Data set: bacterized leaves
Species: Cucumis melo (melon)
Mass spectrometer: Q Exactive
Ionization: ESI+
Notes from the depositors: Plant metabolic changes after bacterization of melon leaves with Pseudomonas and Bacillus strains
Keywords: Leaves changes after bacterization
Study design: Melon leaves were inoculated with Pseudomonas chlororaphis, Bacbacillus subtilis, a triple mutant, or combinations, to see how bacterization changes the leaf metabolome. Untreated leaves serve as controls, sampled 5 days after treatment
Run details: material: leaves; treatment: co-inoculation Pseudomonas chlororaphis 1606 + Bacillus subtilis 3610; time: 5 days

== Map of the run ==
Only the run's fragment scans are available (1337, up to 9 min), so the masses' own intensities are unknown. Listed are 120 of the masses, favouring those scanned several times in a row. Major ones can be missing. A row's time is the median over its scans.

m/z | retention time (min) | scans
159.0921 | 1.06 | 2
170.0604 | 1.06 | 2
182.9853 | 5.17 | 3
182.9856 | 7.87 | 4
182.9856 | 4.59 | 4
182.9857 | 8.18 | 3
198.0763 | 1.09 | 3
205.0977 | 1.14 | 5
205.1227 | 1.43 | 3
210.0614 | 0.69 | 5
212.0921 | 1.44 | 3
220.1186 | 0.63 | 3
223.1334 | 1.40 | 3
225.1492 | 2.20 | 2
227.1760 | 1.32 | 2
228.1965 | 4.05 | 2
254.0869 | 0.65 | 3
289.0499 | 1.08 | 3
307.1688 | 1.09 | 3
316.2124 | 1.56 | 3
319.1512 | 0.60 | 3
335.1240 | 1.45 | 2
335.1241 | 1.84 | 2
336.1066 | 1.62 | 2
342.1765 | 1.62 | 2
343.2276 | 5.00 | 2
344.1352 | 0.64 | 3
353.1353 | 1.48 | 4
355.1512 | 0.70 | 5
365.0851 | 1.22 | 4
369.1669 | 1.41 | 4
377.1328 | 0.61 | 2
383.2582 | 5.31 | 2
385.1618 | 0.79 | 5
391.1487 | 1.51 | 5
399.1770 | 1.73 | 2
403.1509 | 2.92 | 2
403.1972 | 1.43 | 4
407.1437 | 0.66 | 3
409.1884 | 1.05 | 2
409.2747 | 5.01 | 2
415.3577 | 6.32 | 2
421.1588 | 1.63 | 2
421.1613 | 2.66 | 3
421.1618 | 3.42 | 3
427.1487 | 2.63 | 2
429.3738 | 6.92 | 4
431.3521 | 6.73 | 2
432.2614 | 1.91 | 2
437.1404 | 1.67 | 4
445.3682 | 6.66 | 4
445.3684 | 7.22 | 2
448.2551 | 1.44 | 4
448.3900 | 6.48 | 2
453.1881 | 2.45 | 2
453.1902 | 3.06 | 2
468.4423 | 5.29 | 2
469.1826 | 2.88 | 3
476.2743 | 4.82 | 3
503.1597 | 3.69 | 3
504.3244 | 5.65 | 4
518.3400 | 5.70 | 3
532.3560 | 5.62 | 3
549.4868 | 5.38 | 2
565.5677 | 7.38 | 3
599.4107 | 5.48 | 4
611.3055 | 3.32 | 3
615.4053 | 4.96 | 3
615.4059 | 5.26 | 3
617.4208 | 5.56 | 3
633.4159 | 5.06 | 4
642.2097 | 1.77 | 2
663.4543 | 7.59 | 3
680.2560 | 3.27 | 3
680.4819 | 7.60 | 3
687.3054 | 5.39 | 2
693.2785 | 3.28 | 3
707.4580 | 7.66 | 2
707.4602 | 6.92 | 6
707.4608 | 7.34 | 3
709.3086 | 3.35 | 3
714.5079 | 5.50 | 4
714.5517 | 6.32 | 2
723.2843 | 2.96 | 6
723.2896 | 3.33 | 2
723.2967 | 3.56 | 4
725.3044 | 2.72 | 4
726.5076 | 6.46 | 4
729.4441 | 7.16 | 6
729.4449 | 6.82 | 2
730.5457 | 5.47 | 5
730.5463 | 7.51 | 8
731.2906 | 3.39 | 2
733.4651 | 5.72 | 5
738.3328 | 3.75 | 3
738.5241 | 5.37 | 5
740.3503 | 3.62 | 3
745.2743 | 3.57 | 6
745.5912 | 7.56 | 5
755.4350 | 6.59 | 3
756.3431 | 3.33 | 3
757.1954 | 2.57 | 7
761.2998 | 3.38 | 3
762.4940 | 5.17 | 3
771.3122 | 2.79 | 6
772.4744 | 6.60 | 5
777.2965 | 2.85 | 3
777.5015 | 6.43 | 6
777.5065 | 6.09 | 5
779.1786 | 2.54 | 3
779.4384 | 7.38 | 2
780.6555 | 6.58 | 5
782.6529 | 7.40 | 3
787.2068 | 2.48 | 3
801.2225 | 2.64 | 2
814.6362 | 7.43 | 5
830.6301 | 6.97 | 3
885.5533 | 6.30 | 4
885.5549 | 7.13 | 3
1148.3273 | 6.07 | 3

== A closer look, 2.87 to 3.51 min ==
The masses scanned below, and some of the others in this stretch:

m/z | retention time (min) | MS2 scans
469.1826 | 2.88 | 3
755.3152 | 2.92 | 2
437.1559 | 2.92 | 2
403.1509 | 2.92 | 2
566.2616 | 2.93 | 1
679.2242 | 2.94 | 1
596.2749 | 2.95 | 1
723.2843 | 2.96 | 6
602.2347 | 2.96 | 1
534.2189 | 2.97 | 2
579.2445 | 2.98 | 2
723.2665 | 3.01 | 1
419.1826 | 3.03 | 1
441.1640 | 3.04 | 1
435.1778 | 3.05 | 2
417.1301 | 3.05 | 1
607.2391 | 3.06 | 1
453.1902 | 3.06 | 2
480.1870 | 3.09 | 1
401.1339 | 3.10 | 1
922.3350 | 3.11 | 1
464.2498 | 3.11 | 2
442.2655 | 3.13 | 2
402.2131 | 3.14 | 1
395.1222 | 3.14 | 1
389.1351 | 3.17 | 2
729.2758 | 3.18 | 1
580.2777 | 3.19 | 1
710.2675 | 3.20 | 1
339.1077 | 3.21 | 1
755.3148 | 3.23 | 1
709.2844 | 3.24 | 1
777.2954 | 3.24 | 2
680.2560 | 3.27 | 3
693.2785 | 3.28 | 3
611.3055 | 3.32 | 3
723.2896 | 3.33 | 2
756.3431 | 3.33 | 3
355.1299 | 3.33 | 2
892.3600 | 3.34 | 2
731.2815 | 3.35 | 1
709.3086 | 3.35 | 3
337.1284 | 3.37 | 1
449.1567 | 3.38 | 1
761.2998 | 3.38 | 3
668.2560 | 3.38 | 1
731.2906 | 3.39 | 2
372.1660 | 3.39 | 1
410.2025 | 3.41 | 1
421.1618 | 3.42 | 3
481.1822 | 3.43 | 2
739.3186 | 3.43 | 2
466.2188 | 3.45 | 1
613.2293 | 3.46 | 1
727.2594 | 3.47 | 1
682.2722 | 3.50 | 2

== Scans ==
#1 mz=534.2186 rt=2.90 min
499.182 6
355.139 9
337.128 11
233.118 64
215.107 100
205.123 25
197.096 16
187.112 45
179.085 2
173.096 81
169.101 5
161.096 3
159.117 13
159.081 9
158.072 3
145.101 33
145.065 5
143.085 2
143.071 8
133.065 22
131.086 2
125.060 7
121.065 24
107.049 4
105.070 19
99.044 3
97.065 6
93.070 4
Likely formula C23H32O13 ([M+NH4]+, ion C23H36NO13+).
Peak assignments: 97.065 C6H9O+; 105.070 C8H9+; 121.065 C8H9O+; 125.060 C7H9O2+; 133.065 C9H9O+; 143.071 C7H11O3+; 145.065 C10H9O+; 145.101 C11H13+; 159.081 C11H11O+; 159.117 C12H15+; 169.101 C13H13+; 173.096 C12H13O+; 187.112 C13H15O+; 197.096 C14H13O+; 205.123 C13H17O2+; 215.107 C14H15O2+; 233.118 C14H17O3+; 337.128 C17H21O7+; 355.139 C17H23O8+; 499.182 C23H31O12+ (loss of H2O + NH3)

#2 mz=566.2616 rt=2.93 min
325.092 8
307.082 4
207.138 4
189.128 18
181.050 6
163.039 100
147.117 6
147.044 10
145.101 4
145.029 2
Tentatively CC(=O)C=CC1=C(C)C(O)C(OC2OC(COC(=O)C=Cc3ccc(O)c(O)c3)C(O)C(O)C2O)CC1(C)C or a related isomer (C28H36O11, [M+NH4]+).
Chance of each structure for C28H36O11 [M+NH4]+: CC(=O)C=CC1=C(C)C(O)C(OC2OC(COC(=O)C=Cc3ccc(O)c(O)c3)C(O)C(O)C2O)CC1(C)C: 0.27; CC1=CC(=O)CC(C)(C)C1(O)C=CC(C)OC1OC(COC(=O)C=Cc2ccc(O)c(O)c2)C(O)C(O)C1O: 0.25; something else: 0.48
Peak assignments: 147.044 C9H7O2+; 147.117 C11H15+; 163.039 C9H7O3+; 181.050 C9H9O4+; 189.128 C13H17O+; 207.138 C13H19O2+; 307.082 C15H15O7+; 325.092 C15H17O8+

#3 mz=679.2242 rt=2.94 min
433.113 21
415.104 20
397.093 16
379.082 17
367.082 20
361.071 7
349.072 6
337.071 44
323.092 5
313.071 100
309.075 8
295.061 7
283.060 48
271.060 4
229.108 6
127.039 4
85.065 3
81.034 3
Likely formula C32H38O16 ([M+H]+, ion C32H39O16+).
Peak assignments: 127.039 C6H7O3+; 229.108 C11H17O5+; 271.060 C15H11O5+; 283.060 C16H11O5+; 295.061 C17H11O5+; 309.075 C18H13O5+; 313.071 C17H13O6+; 323.092 C19H15O5+; 337.071 C19H13O6+; 349.072 C20H13O6+; 361.071 C21H13O6+; 367.082 C20H15O7+; 379.082 C21H15O7+; 397.093 C21H17O8+; 415.104 C21H19O9+; 433.113 C21H21O10+

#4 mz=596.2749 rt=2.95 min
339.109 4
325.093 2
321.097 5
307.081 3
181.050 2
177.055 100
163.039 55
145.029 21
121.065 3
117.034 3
Likely formula C29H38O12 ([M+NH4]+, ion C29H42NO12+).
Peak assignments: 145.029 C9H5O2+; 163.039 C9H7O3+; 177.055 C10H9O3+; 321.097 C16H17O7+; 339.109 C16H19O8+

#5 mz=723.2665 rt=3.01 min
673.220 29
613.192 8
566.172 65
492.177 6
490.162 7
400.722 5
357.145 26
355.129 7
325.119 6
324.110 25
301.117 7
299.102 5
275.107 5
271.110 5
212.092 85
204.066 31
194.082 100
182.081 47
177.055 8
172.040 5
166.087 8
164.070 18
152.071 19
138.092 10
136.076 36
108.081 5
By mass alone: 166.087 C9H12NO2+, 152.071 C8H10NO2+, 138.092 C8H12NO+, 136.076 C8H10NO+. Often a marker: 136.076 (tyrosine immonium); isomers are possible.

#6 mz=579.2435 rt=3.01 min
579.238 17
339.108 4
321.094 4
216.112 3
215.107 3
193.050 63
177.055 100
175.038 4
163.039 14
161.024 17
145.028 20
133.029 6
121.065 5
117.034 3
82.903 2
Composition C29H39O12+; not identified further.
Peak assignments: 121.065 C8H9O+; 133.029 C8H5O2+; 145.028 C9H5O2+; 161.024 C9H5O3+; 163.039 C9H7O3+; 177.055 C10H9O3+; 193.050 C10H9O4+; 579.238 C29H39O12+ precursor

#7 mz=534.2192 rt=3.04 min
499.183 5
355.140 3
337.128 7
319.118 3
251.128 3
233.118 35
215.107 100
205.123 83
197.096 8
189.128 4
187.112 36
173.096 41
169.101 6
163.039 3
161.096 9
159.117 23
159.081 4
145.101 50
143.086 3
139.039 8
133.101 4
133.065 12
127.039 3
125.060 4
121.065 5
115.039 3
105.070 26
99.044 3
Likely formula C23H32O13 ([M+NH4]+, ion C23H36NO13+).
Peak assignments: 105.070 C8H9+; 121.065 C8H9O+; 133.065 C9H9O+; 133.101 C10H13+; 139.039 C7H7O3+; 145.101 C11H13+; 159.117 C12H15+; 161.096 C11H13O+; 169.101 C13H13+; 173.096 C12H13O+; 187.112 C13H15O+; 197.096 C14H13O+; 205.123 C13H17O2+; 215.107 C14H15O2+; 233.118 C14H17O3+; 337.128 C17H21O7+; 499.183 C23H31O12+ (loss of H2O + NH3)

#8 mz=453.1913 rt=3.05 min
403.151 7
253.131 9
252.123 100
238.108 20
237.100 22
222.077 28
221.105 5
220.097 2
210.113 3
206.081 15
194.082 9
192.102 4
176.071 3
Ranked ion formulas (unconfirmed): C18H33N2O9S+, score 0.16.

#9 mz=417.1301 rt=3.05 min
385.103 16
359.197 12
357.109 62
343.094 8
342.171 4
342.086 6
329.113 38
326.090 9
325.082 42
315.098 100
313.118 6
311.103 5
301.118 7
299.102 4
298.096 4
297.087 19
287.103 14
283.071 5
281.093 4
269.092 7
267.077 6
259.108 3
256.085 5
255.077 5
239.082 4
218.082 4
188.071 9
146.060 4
Likely formula C20H20N2O8 ([M+H]+, ion C20H21N2O8+).
Peak assignments: 188.071 C11H10NO2+; 255.077 C14H11N2O3+; 267.077 C15H11N2O3+; 269.092 C15H13N2O3+; 281.093 C16H13N2O3+; 283.071 C15H11N2O4+; 287.103 C15H15N2O4+; 297.087 C16H13N2O4+; 301.118 C16H17N2O4+; 311.103 C17H15N2O4+; 313.118 C17H17N2O4+; 315.098 C16H15N2O5+; 325.082 C17H13N2O5+ (loss of C3H8O3); 329.113 C17H17N2O5+ (loss of C3H4O3); 343.094 C17H15N2O6+ (loss of C3H6O2); 357.109 C18H17N2O6+ (loss of C2H4O2); 385.103 C19H17N2O7+ (loss of CH4O)

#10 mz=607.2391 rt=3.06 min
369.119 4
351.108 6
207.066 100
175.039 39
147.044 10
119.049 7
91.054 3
Composition C30H39O13+; not identified further.
Peak assignments: 119.049 C8H7O+; 147.044 C9H7O2+; 175.039 C10H7O3+; 207.066 C11H11O4+; 351.108 C17H19O8+; 369.119 C17H21O9+

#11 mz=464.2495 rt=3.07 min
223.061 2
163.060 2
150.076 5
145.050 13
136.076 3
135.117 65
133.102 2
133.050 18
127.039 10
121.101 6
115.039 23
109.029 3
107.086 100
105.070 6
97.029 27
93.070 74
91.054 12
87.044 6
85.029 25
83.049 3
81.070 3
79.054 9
[M+NH4]+ of C21H34O10; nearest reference CC1(C)C2CC=C(COC3OC(COC4OCC(O)(CO)C4O)C(O)C(O)C3O)C1C2, or a close isomer.
Peak assignments: 79.054 C6H7+; 85.029 C4H5O2+; 87.044 C4H7O2+; 91.054 C7H7+; 93.070 C7H9+; 97.029 C5H5O2+; 105.070 C8H9+; 107.086 C8H11+; 109.029 C6H5O2+; 115.039 C5H7O3+; 127.039 C6H7O3+; 133.050 C5H9O4+; 135.117 C10H15+; 145.050 C6H9O4+; 150.076 C5H12NO4+; 163.060 C6H11O5+

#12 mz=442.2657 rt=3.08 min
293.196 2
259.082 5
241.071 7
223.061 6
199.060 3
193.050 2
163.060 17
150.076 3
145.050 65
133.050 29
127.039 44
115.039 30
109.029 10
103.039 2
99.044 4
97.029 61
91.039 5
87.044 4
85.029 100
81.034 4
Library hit: 2-octoxy-6-[[(2S,3R,4S,5R)-3,4,5-trihydroxyoxan-2-yl]oxymethyl]oxane-3,4,5-triol; C19H36O10; [M+NH4]+; CCCCCCCCOC1OC(COC2OCC(O)C(O)C2O)C(O)C(O)C1O. Isomers are not excluded.
Peak assignments: 85.029 C4H5O2+; 87.044 C4H7O2+; 91.039 C3H7O3+; 97.029 C5H5O2+; 99.044 C5H7O2+; 103.039 C4H7O3+; 109.029 C6H5O2+; 115.039 C5H7O3+; 127.039 C6H7O3+; 133.050 C5H9O4+; 145.050 C6H9O4+; 150.076 C5H12NO4+; 163.060 C6H11O5+; 193.050 C10H9O4+; 199.060 C9H11O5+; 223.061 C11H11O5+; 241.071 C11H13O6+; 293.196 C14H29O6+

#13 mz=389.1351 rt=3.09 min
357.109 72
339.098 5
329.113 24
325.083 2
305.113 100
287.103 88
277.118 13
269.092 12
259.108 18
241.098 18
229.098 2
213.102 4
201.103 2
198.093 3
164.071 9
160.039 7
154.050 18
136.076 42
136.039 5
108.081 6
Likely formula C19H20N2O7 ([M+H]+, ion C19H21N2O7+).
Peak assignments: 108.081 C7H10N+; 136.039 C7H6NO2+; 136.076 C8H10NO+; 154.050 C7H8NO3+; 160.039 C9H6NO2+; 164.071 C9H10NO2+; 241.098 C14H13N2O2+; 259.108 C14H15N2O3+; 269.092 C15H13N2O3+; 277.118 C14H17N2O4+; 287.103 C15H15N2O4+; 305.113 C15H17N2O5+ (loss of C4H4O2); 329.113 C17H17N2O5+ (loss of C2H4O2); 339.098 C18H15N2O5+; 357.109 C18H17N2O6+ (loss of CH4O)

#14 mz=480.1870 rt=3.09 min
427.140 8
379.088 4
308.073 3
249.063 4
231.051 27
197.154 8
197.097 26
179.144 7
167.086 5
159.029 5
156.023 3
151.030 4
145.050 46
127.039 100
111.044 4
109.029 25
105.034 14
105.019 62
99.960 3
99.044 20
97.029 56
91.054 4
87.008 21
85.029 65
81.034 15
Likely formula C23H26O10 ([M+NH4]+, ion C23H30NO10+).
Chance of each structure for C23H26O10 [M+NH4]+: O=C(O)CC(=O)OCC1OC(OC(c2ccccc2)C(O)c2ccccc2)C(O)C(O)C1O (in silico): 0.16; something else: 0.84
Peak assignments: 81.034 C5H5O+; 85.029 C4H5O2+; 87.008 C3H3O3+; 97.029 C5H5O2+; 99.044 C5H7O2+; 105.019 C3H5O4+; 105.034 C7H5O+; 109.029 C6H5O2+; 111.044 C6H7O2+; 127.039 C6H7O3+; 145.050 C6H9O4+; 159.029 C6H7O5+; 167.086 C13H11+; 179.144 C12H19O+; 197.097 C14H13O+; 197.154 C12H21O2+; 231.051 C9H11O7+; 427.140 C23H23O8+ (loss of 2 H2O + NH3)

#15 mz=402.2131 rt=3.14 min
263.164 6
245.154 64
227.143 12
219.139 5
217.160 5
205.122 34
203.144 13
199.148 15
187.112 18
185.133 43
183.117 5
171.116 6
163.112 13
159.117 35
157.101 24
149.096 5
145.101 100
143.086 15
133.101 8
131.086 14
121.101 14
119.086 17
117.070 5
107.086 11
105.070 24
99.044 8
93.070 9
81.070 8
Likely formula C19H28O8 ([M+NH4]+, ion C19H32NO8+).
Peak assignments: 81.070 C6H9+; 93.070 C7H9+; 99.044 C5H7O2+; 105.070 C8H9+; 107.086 C8H11+; 117.070 C9H9+; 119.086 C9H11+; 121.101 C9H13+; 131.086 C10H11+; 133.101 C10H13+; 143.086 C11H11+; 145.101 C11H13+; 149.096 C10H13O+; 157.101 C12H13+; 159.117 C12H15+; 163.112 C11H15O+; 171.116 C13H15+; 183.117 C14H15+; 185.133 C14H17+; 187.112 C13H15O+; 199.148 C15H19+; 203.144 C14H19O+; 205.122 C13H17O2+; 217.160 C15H21O+; 227.143 C16H19O+; 245.154 C16H21O2+; 263.164 C16H23O3+

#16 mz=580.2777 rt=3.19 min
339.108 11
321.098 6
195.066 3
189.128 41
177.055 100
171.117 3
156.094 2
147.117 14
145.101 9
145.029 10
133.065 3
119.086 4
Likely formula C29H38O11 ([M+NH4]+, ion C29H42NO11+). Likely class: Prenol lipids.
Peak assignments: 145.029 C9H5O2+; 145.101 C11H13+; 147.117 C11H15+; 177.055 C10H9O3+; 189.128 C13H17O+; 321.098 C16H17O7+; 339.108 C16H19O8+

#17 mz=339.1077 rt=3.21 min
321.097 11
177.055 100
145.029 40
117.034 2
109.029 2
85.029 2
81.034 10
Composition C16H19O8+; not identified further.
Peak assignments: 81.034 C5H5O+; 145.029 C9H5O2+; 177.055 C10H9O3+; 321.097 C16H17O7+ (loss of H2O)

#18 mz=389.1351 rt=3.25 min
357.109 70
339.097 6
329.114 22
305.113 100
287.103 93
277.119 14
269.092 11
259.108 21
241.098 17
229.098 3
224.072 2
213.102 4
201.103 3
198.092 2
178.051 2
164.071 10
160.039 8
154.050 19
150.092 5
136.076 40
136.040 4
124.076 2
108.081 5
Likely formula C19H20N2O7 ([M+H]+, ion C19H21N2O7+).
Peak assignments: 108.081 C7H10N+; 136.040 C7H6NO2+; 136.076 C8H10NO+; 150.092 C9H12NO+; 154.050 C7H8NO3+; 160.039 C9H6NO2+; 164.071 C9H10NO2+; 241.098 C14H13N2O2+; 259.108 C14H15N2O3+; 269.092 C15H13N2O3+; 277.119 C14H17N2O4+; 287.103 C15H15N2O4+; 305.113 C15H17N2O5+ (loss of C4H4O2); 329.114 C17H17N2O5+ (loss of C2H4O2); 339.097 C18H15N2O5+; 357.109 C18H17N2O6+ (loss of CH4O)

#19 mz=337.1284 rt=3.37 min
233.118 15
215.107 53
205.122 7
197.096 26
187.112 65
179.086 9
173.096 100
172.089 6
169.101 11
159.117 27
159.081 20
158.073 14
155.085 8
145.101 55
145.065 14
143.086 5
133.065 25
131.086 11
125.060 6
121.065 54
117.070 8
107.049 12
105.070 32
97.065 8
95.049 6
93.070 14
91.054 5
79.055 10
Composition C17H21O7+; not identified further.
Peak assignments: 79.055 C6H7+; 91.054 C7H7+; 93.070 C7H9+; 95.049 C6H7O+; 97.065 C6H9O+; 105.070 C8H9+; 107.049 C7H7O+; 117.070 C9H9+; 121.065 C8H9O+; 125.060 C7H9O2+; 131.086 C10H11+; 133.065 C9H9O+; 143.086 C11H11+; 145.065 C10H9O+; 145.101 C11H13+; 155.085 C12H11+; 158.073 C11H10O+•; 159.081 C11H11O+; 159.117 C12H15+; 169.101 C13H13+; 173.096 C12H13O+; 179.086 C14H11+; 187.112 C13H15O+; 197.096 C14H13O+; 205.122 C13H17O2+; 215.107 C14H15O2+; 233.118 C14H17O3+

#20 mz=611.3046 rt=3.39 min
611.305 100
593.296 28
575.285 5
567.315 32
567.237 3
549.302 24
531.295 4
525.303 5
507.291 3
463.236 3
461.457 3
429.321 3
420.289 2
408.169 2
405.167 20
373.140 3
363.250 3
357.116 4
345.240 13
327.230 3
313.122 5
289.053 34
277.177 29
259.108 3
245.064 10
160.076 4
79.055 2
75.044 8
Likely formula C29H48O12 ([M+Na]+, ion C29H48NaO12+).
Peak assignments: 75.044 C3H7O2+; 79.055 C6H7+; 245.064 C8H14NaO7+; 277.177 C15H26NaO3+; 289.053 C9H14NaO9+; 327.230 C20H32NaO2+; 345.240 C20H34NaO3+; 357.116 C14H22NaO9+; 363.250 C20H36NaO4+; 525.303 C26H46NaO9+ (loss of C3H2O3); 531.295 C28H44NaO8+ (loss of CH4O4); 549.302 C28H46NaO9+ (loss of CH2O3); 567.315 C28H48NaO10+ (loss of CO2); 593.296 C29H46NaO11+ (loss of H2O); 611.305 C29H48NaO12+ precursor

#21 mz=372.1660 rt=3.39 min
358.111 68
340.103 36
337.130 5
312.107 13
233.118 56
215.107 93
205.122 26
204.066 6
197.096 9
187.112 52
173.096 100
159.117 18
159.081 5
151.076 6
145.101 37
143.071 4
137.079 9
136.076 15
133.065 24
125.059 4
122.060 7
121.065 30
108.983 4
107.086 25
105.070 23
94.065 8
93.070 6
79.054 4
Likely formula C17H22O8 ([M+NH4]+, ion C17H26NO8+).
Peak assignments: 79.054 C6H7+; 93.070 C7H9+; 105.070 C8H9+; 107.086 C8H11+; 121.065 C8H9O+; 133.065 C9H9O+; 143.071 C7H11O3+; 145.101 C11H13+; 151.076 C9H11O2+; 159.081 C11H11O+; 159.117 C12H15+; 173.096 C12H13O+; 187.112 C13H15O+; 197.096 C14H13O+; 204.066 C11H10NO3+; 205.122 C13H17O2+; 215.107 C14H15O2+; 233.118 C14H17O3+; 312.107 C14H18NO7+ (loss of C3H8O)

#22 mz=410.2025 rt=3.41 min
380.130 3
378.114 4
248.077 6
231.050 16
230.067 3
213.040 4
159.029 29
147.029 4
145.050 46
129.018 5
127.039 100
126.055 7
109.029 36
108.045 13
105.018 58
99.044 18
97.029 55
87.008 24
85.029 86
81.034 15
Likely formula C17H28O10 ([M+NH4]+, ion C17H32NO10+).
Chance of each structure for C17H28O10 [M+NH4]+: CCCCCCCC(=O)OC1OC(COC(=O)CC(=O)O)C(O)C(O)C1O (in silico): 0.19; something else: 0.81
Peak assignments: 81.034 C5H5O+; 85.029 C4H5O2+; 87.008 C3H3O3+; 97.029 C5H5O2+; 99.044 C5H7O2+; 105.018 C3H5O4+; 109.029 C6H5O2+; 127.039 C6H7O3+; 129.018 C5H5O4+; 145.050 C6H9O4+; 147.029 C5H7O5+; 159.029 C6H7O5+; 213.040 C9H9O6+; 248.077 C9H14NO7+

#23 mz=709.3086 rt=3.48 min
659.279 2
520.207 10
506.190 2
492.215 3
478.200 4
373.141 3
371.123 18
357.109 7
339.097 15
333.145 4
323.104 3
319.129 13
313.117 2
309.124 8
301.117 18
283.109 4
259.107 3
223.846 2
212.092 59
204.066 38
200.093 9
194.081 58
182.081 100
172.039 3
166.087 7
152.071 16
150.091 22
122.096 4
By mass alone: 166.087 C9H12NO2+, 152.071 C8H10NO2+.

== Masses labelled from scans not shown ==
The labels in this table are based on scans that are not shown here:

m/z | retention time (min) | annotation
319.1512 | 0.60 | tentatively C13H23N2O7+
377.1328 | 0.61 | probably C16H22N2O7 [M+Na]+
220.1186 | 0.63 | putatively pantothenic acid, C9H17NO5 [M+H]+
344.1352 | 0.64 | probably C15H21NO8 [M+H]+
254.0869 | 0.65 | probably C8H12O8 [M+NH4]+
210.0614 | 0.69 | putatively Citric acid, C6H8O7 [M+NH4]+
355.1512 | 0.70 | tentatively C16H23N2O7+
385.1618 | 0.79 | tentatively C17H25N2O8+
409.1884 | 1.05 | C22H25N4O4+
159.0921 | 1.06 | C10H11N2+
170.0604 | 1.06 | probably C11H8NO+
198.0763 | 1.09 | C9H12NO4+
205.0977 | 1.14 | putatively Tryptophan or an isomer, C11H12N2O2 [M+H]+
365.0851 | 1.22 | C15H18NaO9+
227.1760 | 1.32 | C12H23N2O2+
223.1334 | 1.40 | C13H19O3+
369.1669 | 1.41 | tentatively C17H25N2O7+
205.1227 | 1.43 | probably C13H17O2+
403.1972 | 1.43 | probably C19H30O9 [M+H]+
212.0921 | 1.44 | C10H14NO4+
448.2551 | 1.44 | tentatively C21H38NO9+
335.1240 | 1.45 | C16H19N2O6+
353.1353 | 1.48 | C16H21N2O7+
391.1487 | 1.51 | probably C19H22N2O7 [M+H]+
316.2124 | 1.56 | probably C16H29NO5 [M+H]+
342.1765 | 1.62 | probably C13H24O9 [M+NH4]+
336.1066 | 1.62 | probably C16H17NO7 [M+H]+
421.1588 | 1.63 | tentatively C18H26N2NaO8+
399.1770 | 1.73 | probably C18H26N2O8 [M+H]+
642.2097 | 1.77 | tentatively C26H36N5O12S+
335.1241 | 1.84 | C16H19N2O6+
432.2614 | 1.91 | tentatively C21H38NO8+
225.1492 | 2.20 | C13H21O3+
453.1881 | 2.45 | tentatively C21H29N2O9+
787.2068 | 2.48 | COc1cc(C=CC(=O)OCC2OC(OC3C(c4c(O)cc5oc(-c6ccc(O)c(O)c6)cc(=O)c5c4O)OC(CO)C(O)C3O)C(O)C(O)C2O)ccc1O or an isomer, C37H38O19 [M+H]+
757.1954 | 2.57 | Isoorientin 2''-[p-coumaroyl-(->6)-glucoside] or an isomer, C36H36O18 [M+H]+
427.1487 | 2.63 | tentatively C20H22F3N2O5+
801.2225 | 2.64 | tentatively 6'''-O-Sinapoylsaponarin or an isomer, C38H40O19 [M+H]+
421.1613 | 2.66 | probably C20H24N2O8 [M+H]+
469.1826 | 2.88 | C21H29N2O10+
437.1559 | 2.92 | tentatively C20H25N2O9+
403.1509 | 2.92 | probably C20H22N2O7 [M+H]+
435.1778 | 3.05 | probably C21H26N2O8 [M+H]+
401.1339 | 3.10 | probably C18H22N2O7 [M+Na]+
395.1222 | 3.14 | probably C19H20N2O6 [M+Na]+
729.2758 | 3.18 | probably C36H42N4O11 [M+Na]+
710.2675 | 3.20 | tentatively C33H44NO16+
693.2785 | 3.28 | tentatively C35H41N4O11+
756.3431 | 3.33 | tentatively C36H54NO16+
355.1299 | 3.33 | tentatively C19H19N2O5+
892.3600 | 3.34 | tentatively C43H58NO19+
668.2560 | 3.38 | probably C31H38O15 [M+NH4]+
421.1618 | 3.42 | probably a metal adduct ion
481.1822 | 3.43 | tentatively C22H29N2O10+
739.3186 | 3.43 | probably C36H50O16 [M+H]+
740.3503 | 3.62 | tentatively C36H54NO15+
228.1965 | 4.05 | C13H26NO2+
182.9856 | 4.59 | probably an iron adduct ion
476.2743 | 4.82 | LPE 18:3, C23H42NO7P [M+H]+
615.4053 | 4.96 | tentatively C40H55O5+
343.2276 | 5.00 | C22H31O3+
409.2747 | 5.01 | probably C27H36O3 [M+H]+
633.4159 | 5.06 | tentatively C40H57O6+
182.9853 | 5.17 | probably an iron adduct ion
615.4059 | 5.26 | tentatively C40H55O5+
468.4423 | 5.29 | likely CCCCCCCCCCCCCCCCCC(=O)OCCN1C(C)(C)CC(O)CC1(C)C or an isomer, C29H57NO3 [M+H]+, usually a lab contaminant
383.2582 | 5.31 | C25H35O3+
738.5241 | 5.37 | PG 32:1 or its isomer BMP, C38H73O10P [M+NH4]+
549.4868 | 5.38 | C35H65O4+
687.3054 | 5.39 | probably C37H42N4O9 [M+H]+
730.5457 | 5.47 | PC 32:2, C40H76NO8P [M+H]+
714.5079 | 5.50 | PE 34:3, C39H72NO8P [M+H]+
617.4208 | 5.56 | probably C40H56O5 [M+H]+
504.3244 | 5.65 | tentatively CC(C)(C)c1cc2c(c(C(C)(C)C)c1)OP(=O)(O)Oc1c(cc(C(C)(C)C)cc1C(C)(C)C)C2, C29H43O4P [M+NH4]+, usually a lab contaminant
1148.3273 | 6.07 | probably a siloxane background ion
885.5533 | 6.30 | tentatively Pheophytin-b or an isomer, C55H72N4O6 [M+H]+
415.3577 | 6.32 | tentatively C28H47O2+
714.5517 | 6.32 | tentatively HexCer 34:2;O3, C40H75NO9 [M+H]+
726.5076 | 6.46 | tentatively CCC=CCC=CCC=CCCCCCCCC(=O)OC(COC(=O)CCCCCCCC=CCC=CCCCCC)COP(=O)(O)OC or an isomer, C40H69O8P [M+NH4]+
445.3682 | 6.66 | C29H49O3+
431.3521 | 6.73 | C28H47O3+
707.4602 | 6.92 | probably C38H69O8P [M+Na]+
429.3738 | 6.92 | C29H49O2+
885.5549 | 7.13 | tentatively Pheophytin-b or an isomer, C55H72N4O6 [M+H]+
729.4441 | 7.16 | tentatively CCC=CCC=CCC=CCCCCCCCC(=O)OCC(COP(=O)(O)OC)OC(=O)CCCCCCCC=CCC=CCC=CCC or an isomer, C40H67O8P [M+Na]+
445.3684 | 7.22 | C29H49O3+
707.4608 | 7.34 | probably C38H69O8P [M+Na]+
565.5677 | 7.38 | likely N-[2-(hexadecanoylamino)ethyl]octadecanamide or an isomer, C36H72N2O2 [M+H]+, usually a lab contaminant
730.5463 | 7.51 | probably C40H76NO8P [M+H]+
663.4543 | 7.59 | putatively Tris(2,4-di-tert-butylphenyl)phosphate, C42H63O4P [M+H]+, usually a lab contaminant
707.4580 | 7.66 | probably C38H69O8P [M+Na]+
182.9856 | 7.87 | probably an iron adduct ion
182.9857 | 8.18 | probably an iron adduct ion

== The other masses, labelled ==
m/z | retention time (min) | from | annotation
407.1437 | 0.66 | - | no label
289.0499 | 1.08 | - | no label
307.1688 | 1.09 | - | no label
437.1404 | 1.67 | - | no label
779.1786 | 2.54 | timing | probably [M+Na]+ of the molecule that gives 757.1954 (C36H36O18)
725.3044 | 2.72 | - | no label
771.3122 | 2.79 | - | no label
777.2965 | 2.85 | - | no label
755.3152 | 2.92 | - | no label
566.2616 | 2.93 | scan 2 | tentatively CC(=O)C=CC1=C(C)C(O)C(OC2OC(COC(=O)C=Cc3ccc(O)c(O)c3)C(O)C(O)C2O)CC1(C)C or an isomer, C28H36O11 [M+NH4]+
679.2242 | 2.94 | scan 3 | probably C32H38O16 [M+H]+
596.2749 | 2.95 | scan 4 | probably C29H38O12 [M+NH4]+
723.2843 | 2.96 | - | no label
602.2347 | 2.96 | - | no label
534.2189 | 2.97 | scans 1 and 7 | probably C23H32O13 [M+NH4]+
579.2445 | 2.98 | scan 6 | C29H39O12+
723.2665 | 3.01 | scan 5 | no label
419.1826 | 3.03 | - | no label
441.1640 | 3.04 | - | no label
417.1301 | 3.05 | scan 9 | probably C20H20N2O8 [M+H]+
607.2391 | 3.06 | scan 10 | C30H39O13+
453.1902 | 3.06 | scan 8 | no label
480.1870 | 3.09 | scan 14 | probably C23H26O10 [M+NH4]+
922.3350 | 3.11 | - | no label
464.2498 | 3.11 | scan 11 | tentatively CC1(C)C2CC=C(COC3OC(COC4OCC(O)(CO)C4O)C(O)C(O)C3O)C1C2 or an isomer, C21H34O10 [M+NH4]+
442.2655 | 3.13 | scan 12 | putatively 2-octoxy-6-[[(2S,3R,4S,5R)-3,4,5-trihydroxyoxan-2-yl]oxymethyl]oxane-3,4,5-triol or an isomer, C19H36O10 [M+NH4]+
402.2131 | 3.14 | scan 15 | probably C19H28O8 [M+NH4]+
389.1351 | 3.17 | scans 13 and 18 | probably C19H20N2O7 [M+H]+
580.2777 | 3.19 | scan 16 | probably C29H38O11 [M+NH4]+
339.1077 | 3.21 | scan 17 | C16H19O8+
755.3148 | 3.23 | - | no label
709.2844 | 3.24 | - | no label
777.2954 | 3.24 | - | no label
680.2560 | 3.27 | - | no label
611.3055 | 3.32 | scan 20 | probably C29H48O12 [M+Na]+
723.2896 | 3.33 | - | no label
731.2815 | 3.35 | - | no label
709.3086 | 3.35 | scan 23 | no label
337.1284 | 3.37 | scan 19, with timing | probably [M+H-H2O]+ of the molecule that gives 372.1660 (C17H22O8)
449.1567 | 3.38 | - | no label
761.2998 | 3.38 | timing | probably [M+Na]+ of the molecule that gives 739.3186 (C36H50O16)
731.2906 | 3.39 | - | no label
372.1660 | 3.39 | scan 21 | probably C17H22O8 [M+NH4]+
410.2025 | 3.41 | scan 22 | probably C17H28O10 [M+NH4]+
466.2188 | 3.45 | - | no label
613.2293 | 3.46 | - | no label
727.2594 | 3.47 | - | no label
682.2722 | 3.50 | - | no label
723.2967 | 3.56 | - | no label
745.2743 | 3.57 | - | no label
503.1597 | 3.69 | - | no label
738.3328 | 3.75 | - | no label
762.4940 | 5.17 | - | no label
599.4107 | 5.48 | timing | probably [M+H-H2O]+ of the molecule that gives 617.4208 (C40H56O5)
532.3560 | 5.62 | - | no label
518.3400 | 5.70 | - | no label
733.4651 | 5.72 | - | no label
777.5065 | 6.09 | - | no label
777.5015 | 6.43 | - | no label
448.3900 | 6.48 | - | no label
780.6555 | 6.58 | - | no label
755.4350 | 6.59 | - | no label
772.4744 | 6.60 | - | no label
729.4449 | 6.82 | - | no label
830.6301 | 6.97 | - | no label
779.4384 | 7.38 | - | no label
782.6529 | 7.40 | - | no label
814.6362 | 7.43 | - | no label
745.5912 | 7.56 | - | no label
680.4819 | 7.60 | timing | probably [M+NH4]+ of the molecule that gives 663.4543 (putatively Tris(2,4-di-tert-butylphenyl)phosphate), usually a lab contaminant

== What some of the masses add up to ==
- At 2.57 min, 2 masses probably come from one molecule, Isoorientin 2''-[p-coumaroyl-(->6)-glucoside] or an isomer (C36H36O18): 757.1954 [M+H]+ and 779.1786 [M+Na]+.
- At 3.39 min, 2 masses probably come from one molecule, C17H22O8: 372.1660 [M+NH4]+ and 337.1284 [M+H-H2O]+.
- At 3.43 min, 2 masses probably come from one molecule, C36H50O16: 739.3186 [M+H]+ and 761.2998 [M+Na]+.
- At 5.56 min, 2 masses probably come from one molecule, C40H56O5: 617.4208 [M+H]+ and 599.4107 [M+H-H2O]+.
- At 7.59 min, 2 masses probably come from one molecule, putatively Tris(2,4-di-tert-butylphenyl)phosphate (C42H63O4P), usually a lab contaminant: 663.4543 [M+H]+ and 680.4819 [M+NH4]+.